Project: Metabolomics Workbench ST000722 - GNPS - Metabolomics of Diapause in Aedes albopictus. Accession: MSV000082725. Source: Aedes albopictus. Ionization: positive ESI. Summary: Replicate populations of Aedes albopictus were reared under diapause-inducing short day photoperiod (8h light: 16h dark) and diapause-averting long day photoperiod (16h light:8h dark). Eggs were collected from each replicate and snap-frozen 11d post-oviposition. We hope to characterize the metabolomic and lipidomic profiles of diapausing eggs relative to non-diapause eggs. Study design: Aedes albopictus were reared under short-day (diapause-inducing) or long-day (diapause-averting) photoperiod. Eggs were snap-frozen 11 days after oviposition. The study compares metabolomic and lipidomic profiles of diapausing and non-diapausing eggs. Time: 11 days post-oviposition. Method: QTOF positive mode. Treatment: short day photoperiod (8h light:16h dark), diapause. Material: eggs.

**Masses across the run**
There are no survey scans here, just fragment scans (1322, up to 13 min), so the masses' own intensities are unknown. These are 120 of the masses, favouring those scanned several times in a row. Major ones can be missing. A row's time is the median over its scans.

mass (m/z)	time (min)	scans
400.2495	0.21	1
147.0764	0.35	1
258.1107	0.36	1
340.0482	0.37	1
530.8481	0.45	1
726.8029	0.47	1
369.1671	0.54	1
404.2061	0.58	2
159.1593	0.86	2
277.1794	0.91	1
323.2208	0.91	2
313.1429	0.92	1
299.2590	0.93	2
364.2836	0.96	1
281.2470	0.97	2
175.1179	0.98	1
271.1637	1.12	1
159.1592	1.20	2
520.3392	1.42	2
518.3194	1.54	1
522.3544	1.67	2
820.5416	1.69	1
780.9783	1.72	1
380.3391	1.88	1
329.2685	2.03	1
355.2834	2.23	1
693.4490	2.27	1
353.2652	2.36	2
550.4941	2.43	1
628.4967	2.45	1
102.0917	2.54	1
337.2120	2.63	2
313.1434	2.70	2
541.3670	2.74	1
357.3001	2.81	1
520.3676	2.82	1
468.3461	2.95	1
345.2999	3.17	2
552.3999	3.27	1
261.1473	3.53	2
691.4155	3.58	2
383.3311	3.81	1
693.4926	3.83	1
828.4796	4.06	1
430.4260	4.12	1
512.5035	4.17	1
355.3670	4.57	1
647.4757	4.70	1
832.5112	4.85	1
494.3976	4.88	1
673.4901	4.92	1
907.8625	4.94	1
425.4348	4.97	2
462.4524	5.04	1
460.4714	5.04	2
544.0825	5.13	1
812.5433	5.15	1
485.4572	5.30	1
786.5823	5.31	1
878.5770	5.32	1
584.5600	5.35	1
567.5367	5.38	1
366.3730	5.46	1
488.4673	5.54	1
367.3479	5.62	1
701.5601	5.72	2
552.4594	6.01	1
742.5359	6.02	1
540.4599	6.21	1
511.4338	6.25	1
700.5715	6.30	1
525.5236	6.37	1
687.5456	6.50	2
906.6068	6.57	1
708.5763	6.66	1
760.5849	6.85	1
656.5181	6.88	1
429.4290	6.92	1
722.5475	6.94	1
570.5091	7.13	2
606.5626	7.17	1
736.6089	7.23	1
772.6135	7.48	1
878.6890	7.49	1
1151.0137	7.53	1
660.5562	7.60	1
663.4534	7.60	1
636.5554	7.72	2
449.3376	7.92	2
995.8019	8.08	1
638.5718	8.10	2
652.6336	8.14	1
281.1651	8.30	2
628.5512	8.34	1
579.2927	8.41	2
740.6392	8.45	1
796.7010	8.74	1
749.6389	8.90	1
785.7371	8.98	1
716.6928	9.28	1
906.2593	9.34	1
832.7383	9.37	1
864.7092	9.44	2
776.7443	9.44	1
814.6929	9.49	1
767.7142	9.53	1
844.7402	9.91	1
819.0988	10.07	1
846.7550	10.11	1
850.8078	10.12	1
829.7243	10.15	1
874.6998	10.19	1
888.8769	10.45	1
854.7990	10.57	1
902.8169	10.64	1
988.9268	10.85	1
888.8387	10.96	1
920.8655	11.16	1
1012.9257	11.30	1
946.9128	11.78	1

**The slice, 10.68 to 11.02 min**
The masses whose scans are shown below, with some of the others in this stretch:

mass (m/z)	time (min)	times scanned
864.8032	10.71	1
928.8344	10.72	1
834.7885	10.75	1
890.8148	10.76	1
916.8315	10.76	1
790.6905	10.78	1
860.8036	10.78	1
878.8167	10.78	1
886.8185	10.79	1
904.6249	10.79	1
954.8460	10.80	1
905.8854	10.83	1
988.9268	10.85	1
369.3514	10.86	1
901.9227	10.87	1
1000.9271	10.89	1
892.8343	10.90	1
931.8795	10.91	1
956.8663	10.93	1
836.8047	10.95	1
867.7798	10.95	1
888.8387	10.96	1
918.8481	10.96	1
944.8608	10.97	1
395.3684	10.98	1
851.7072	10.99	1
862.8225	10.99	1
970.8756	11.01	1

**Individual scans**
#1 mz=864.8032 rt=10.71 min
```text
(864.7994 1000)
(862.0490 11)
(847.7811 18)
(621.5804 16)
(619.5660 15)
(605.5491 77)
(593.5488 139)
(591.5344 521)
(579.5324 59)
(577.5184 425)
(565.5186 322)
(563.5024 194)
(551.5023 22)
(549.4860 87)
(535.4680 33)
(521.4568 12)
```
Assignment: Level 3: TG 51:1 | C54H102O6 | [M+NH4]+.
Annotated peaks: 864.7994 = C54H106NO6+ (precursor); 605.5491 = C39H73O4+; 593.5488 = C38H73O4+; 591.5344 = C38H71O4+; 579.5324 = C37H71O4+; 577.5184 = C37H69O4+; 565.5186 = C36H69O4+; 563.5024 = C36H67O4+; 551.5023 = C35H67O4+; 549.4860 = C35H65O4+; 535.4680 = C34H63O4+

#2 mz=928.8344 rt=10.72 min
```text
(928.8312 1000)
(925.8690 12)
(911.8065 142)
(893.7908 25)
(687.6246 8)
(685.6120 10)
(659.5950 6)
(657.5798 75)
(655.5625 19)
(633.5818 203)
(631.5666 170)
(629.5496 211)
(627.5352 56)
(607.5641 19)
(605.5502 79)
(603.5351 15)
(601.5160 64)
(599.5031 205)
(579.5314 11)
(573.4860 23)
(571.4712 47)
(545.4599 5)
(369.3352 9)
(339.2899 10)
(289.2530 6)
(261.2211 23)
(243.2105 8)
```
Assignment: Lipid: TG 56:4 (C59H106O6, [M+NH4]+).
Annotated peaks: 928.8312 = C59H110NO6+ (precursor); 911.8065 = C59H107O6+; 893.7908 = C59H105O5+; 685.6120 = C45H81O4+; 657.5798 = C43H77O4+; 655.5625 = C43H75O4+; 633.5818 = C41H77O4+; 631.5666 = C41H75O4+; 629.5496 = C41H73O4+; 627.5352 = C41H71O4+; 607.5641 = C39H75O4+; 605.5502 = C39H73O4+; 603.5351 = C39H71O4+; 601.5160 = C39H69O4+; 599.5031 = C39H67O4+; 579.5314 = C37H71O4+; 573.4860 = C37H65O4+; 571.4712 = C37H63O4+; 369.3352 = C23H45O3+; 339.2899 = C21H39O3+; 261.2211 = C18H29O+

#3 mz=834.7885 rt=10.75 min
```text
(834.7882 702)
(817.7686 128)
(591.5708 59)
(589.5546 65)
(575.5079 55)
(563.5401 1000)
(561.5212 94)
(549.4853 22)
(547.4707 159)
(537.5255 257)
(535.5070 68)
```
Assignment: Ion formula probably C53H104NO5+.
Annotated peaks: 834.7882 = C53H104NO5+ (precursor); 591.5708 = C39H75O3+; 589.5546 = C39H73O3+; 563.5401 = C37H71O3+; 561.5212 = C37H69O3+; 537.5255 = C35H69O3+; 535.5070 = C35H67O3+

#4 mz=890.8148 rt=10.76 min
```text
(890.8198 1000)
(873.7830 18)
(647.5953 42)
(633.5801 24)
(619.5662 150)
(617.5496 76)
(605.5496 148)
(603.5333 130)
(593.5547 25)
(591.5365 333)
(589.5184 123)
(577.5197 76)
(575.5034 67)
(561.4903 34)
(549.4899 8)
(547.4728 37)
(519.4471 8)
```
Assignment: [M+NH4]+ of TG 53:2, C56H104O6 (rule-based lipid annotation).
Annotated peaks: 890.8198 = C56H108NO6+ (precursor); 647.5953 = C42H79O4+; 633.5801 = C41H77O4+; 619.5662 = C40H75O4+; 617.5496 = C40H73O4+; 605.5496 = C39H73O4+; 603.5333 = C39H71O4+; 591.5365 = C38H71O4+; 589.5184 = C38H69O4+; 577.5197 = C37H69O4+; 575.5034 = C37H67O4+; 561.4903 = C36H65O4+; 547.4728 = C35H63O4+

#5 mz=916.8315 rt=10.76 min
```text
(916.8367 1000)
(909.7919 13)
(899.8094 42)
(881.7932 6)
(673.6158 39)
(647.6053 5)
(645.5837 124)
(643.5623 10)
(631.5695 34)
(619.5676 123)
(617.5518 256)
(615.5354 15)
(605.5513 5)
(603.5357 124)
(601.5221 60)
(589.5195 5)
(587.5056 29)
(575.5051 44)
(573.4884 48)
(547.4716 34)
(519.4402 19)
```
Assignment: Level 3: TG 55:3 | C58H106O6 | [M+NH4]+.
Annotated peaks: 916.8367 = C58H110NO6+ (precursor); 899.8094 = C58H107O6+; 673.6158 = C44H81O4+; 645.5837 = C42H77O4+; 643.5623 = C42H75O4+; 619.5676 = C40H75O4+; 617.5518 = C40H73O4+; 615.5354 = C40H71O4+; 603.5357 = C39H71O4+; 587.5056 = C38H67O4+; 575.5051 = C37H67O4+; 573.4884 = C37H65O4+; 547.4716 = C35H63O4+; 519.4402 = C33H59O4+

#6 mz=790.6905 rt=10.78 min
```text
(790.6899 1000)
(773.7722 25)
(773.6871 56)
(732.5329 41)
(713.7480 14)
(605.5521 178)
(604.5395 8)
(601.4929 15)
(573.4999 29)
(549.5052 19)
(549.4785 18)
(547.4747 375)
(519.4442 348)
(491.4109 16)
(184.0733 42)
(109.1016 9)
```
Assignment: Level 3: TG 46:3 | C49H88O6 | [M+NH4]+.
Annotated peaks: 790.6899 = C49H92NO6+ (precursor); 773.6871 = C49H91NO5+•; 605.5521 = C39H73O4+; 547.4747 = C35H63O4+; 491.4109 = C31H55O4+

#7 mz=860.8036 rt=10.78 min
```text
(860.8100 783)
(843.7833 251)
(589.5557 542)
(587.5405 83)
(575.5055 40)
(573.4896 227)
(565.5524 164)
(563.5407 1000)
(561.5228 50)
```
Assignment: Likely formula C55H102O5 ([M+NH4]+, ion C55H106NO5+). (p = 0.99).
Annotated peaks: 860.8100 = C55H106NO5+ (precursor); 843.7833 = C55H103O5+; 589.5557 = C39H73O3+; 587.5405 = C39H71O3+; 565.5524 = C37H73O3+; 563.5407 = C37H71O3+; 561.5228 = C37H69O3+

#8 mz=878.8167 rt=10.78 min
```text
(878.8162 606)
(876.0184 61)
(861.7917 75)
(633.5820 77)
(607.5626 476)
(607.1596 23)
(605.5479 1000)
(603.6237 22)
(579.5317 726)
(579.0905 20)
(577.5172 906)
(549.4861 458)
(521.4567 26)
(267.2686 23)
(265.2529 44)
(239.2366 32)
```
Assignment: Level 3: TG 52:1 | C55H104O6 | [M+NH4]+.
Annotated peaks: 878.8162 = C55H108NO6+ (precursor); 861.7917 = C55H105O6+; 633.5820 = C41H77O4+; 607.5626 = C39H75O4+; 605.5479 = C39H73O4+; 579.5317 = C37H71O4+; 577.5172 = C37H69O4+; 549.4861 = C35H65O4+; 265.2529 = C18H33O+

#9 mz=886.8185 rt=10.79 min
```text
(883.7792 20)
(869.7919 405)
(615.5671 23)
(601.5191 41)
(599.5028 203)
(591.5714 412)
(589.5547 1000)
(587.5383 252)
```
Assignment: Ion formula probably C57H108NO5+.
Annotated peaks: 869.7919 = C57H105O5+; 601.5191 = C39H69O4+; 591.5714 = C39H75O3+; 589.5547 = C39H73O3+; 587.5383 = C39H71O3+

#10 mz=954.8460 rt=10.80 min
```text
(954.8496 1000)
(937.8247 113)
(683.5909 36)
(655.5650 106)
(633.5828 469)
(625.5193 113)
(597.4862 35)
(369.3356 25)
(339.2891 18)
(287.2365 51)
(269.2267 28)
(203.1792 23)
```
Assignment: [M+NH4]+ of TG 58:5, C61H108O6 (rule-based lipid annotation).
Annotated peaks: 954.8496 = C61H112NO6+ (precursor); 937.8247 = C61H109O6+; 655.5650 = C43H75O4+; 633.5828 = C41H77O4+; 625.5193 = C41H69O4+; 597.4862 = C39H65O4+; 369.3356 = C23H45O3+; 287.2365 = C20H31O+; 269.2267 = C20H29+; 203.1792 = C15H23+

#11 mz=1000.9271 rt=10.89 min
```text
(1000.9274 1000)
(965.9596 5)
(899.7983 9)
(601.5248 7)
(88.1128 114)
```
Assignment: Ion formula probably C64H122NO6+. (p = 0.64)

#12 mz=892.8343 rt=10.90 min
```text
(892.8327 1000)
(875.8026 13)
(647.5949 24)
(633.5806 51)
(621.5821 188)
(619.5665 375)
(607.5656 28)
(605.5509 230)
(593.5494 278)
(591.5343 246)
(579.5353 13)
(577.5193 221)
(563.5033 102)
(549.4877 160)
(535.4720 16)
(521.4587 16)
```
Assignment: [M+NH4]+ of TG 53:1, C56H106O6 (rule-based lipid annotation).
Annotated peaks: 892.8327 = C56H110NO6+ (precursor); 647.5949 = C42H79O4+; 633.5806 = C41H77O4+; 621.5821 = C40H77O4+; 619.5665 = C40H75O4+; 607.5656 = C39H75O4+; 605.5509 = C39H73O4+; 593.5494 = C38H73O4+; 591.5343 = C38H71O4+; 577.5193 = C37H69O4+; 563.5033 = C36H67O4+; 549.4877 = C35H65O4+; 535.4720 = C34H63O4+; 521.4587 = C33H61O4+

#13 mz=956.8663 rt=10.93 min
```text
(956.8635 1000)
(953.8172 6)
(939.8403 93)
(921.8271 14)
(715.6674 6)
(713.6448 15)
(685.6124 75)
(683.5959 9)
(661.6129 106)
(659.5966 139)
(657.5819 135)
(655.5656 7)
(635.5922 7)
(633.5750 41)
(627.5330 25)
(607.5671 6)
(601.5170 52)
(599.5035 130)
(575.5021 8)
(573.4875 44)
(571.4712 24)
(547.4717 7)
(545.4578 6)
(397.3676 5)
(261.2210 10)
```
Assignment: triacylglycerol; TG 58:4; C61H110O6; [M+NH4]+.
Annotated peaks: 956.8635 = C61H114NO6+ (precursor); 939.8403 = C61H111O6+; 921.8271 = C61H109O5+; 713.6448 = C47H85O4+; 685.6124 = C45H81O4+; 683.5959 = C45H79O4+; 661.6129 = C43H81O4+; 659.5966 = C43H79O4+; 657.5819 = C43H77O4+; 655.5656 = C43H75O4+; 627.5330 = C41H71O4+; 607.5671 = C39H75O4+; 601.5170 = C39H69O4+; 599.5035 = C39H67O4+; 575.5021 = C37H67O4+; 573.4875 = C37H65O4+; 571.4712 = C37H63O4+; 547.4717 = C35H63O4+; 545.4578 = C35H61O4+; 261.2210 = C18H29O+

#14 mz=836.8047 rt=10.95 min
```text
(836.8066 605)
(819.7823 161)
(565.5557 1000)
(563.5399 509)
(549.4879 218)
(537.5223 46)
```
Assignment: Ion formula probably C53H106NO5+.
Annotated peaks: 836.8066 = C53H106NO5+ (precursor); 819.7823 = C53H103O5+; 565.5557 = C37H73O3+; 563.5399 = C37H71O3+; 537.5223 = C35H69O3+

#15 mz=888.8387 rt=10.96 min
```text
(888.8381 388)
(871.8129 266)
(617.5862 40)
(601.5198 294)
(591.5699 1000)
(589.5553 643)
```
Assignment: Ion formula probably C57H110NO5+.
Annotated peaks: 888.8381 = C57H110NO5+ (precursor); 871.8129 = C57H107O5+; 617.5862 = C41H77O3+; 591.5699 = C39H75O3+; 589.5553 = C39H73O3+

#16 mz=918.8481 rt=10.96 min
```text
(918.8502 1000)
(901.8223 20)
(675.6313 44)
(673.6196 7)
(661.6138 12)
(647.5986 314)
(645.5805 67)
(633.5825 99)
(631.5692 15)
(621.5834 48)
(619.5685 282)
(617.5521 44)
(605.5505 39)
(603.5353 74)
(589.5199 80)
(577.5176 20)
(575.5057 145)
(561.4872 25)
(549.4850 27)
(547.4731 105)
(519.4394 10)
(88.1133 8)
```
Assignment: [M+NH4]+ of TG 55:2, C58H108O6 (rule-based lipid annotation).
Annotated peaks: 918.8502 = C58H112NO6+ (precursor); 901.8223 = C58H109O6+; 675.6313 = C44H83O4+; 647.5986 = C42H79O4+; 645.5805 = C42H77O4+; 633.5825 = C41H77O4+; 621.5834 = C40H77O4+; 619.5685 = C40H75O4+; 617.5521 = C40H73O4+; 605.5505 = C39H73O4+; 603.5353 = C39H71O4+; 589.5199 = C38H69O4+; 577.5176 = C37H69O4+; 575.5057 = C37H67O4+; 561.4872 = C36H65O4+; 549.4850 = C35H65O4+; 547.4731 = C35H63O4+

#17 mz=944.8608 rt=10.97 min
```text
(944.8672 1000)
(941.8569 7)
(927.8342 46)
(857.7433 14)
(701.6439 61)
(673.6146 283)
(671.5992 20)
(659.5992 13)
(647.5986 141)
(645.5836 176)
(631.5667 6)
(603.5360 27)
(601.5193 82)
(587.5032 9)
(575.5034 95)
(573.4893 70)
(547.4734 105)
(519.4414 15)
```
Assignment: Lipid: TG 57:3 (C60H110O6, [M+NH4]+). Only the total of carbons and double bonds is known.
Annotated peaks: 944.8672 = C60H114NO6+ (precursor); 927.8342 = C60H111O6+; 701.6439 = C46H85O4+; 673.6146 = C44H81O4+; 671.5992 = C44H79O4+; 659.5992 = C43H79O4+; 647.5986 = C42H79O4+; 645.5836 = C42H77O4+; 603.5360 = C39H71O4+; 601.5193 = C39H69O4+; 575.5034 = C37H67O4+; 573.4893 = C37H65O4+; 547.4734 = C35H63O4+; 519.4414 = C33H59O4+

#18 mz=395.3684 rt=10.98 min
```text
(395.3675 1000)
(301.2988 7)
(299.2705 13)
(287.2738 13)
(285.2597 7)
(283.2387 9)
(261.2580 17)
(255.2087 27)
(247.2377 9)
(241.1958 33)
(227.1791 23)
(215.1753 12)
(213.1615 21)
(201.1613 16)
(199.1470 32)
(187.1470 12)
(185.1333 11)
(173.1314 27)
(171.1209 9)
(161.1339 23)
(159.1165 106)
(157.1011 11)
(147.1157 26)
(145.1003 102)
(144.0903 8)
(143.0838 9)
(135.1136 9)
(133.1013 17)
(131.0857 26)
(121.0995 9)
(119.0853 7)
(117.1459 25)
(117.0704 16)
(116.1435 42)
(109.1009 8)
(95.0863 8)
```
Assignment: Ion formula probably C29H47+. (p = 0.88).
Ranked candidates: Ikshusterol, CCC(CCC(C)C1CCC2C3C(O)C=C4CC(O)CCC4(C)C3CCC12C)C(C)C as [M+H-2H2O]+, p=0.19; Stigmast-4-ene-3,6-diol, CCC(CCC(C)C1CCC2C3CC(O)C4=CC(O)CCC4(C)C3CCC12C)C(C)C as [M+H-2H2O]+, p=0.04; CCC(CCC(C)C1CCC2C3C=CC4=CC=CCC4(C)C3CCC12C)C(C)C as [M+H]+, p=0.04; not listed, p=0.73
Annotated peaks: 395.3675 = C29H47+ (precursor); 287.2738 = C21H35+; 261.2580 = C19H33+; 241.1958 = C18H25+; 227.1791 = C17H23+; 199.1470 = C15H19+; 187.1470 = C14H19+; 185.1333 = C14H17+; 173.1314 = C13H17+; 159.1165 = C12H15+; 157.1011 = C12H13+; 147.1157 = C11H15+; 145.1003 = C11H13+; 133.1013 = C10H13+; 131.0857 = C10H11+; 119.0853 = C9H11+; 117.0704 = C9H9+; 109.1009 = C8H13+; 95.0863 = C7H11+

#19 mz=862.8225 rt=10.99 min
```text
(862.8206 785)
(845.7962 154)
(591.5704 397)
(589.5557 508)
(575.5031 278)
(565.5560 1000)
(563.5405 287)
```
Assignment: Ion formula probably C55H108NO5+.
Annotated peaks: 862.8206 = C55H108NO5+ (precursor); 845.7962 = C55H105O5+; 591.5704 = C39H75O3+; 589.5557 = C39H73O3+; 565.5560 = C37H73O3+; 563.5405 = C37H71O3+

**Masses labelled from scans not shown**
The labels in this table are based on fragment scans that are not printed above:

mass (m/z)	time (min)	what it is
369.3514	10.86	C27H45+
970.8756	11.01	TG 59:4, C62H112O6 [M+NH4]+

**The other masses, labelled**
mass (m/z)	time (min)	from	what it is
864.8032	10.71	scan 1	TG 51:1, C54H102O6 [M+NH4]+
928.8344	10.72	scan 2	TG 56:4, C59H106O6 [M+NH4]+
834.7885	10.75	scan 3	tentatively C53H104NO5+
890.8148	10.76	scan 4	TG 53:2, C56H104O6 [M+NH4]+
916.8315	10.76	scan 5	TG 55:3, C58H106O6 [M+NH4]+
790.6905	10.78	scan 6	TG 46:3, C49H88O6 [M+NH4]+
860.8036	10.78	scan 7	probably C55H102O5 [M+NH4]+
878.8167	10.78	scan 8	TG 52:1, C55H104O6 [M+NH4]+
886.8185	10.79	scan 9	tentatively C57H108NO5+
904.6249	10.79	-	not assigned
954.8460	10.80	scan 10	TG 58:5, C61H108O6 [M+NH4]+
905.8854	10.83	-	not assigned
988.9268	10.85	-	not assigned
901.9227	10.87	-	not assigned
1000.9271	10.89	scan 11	tentatively C64H122NO6+
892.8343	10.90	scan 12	TG 53:1, C56H106O6 [M+NH4]+
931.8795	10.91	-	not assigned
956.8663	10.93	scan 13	TG 58:4, C61H110O6 [M+NH4]+
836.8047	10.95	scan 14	tentatively C53H106NO5+
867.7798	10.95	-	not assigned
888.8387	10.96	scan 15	tentatively C57H110NO5+
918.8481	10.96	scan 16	TG 55:2, C58H108O6 [M+NH4]+
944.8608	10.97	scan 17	TG 57:3, C60H110O6 [M+NH4]+
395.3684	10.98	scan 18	tentatively C29H47+
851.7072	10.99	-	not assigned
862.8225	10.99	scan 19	tentatively C55H108NO5+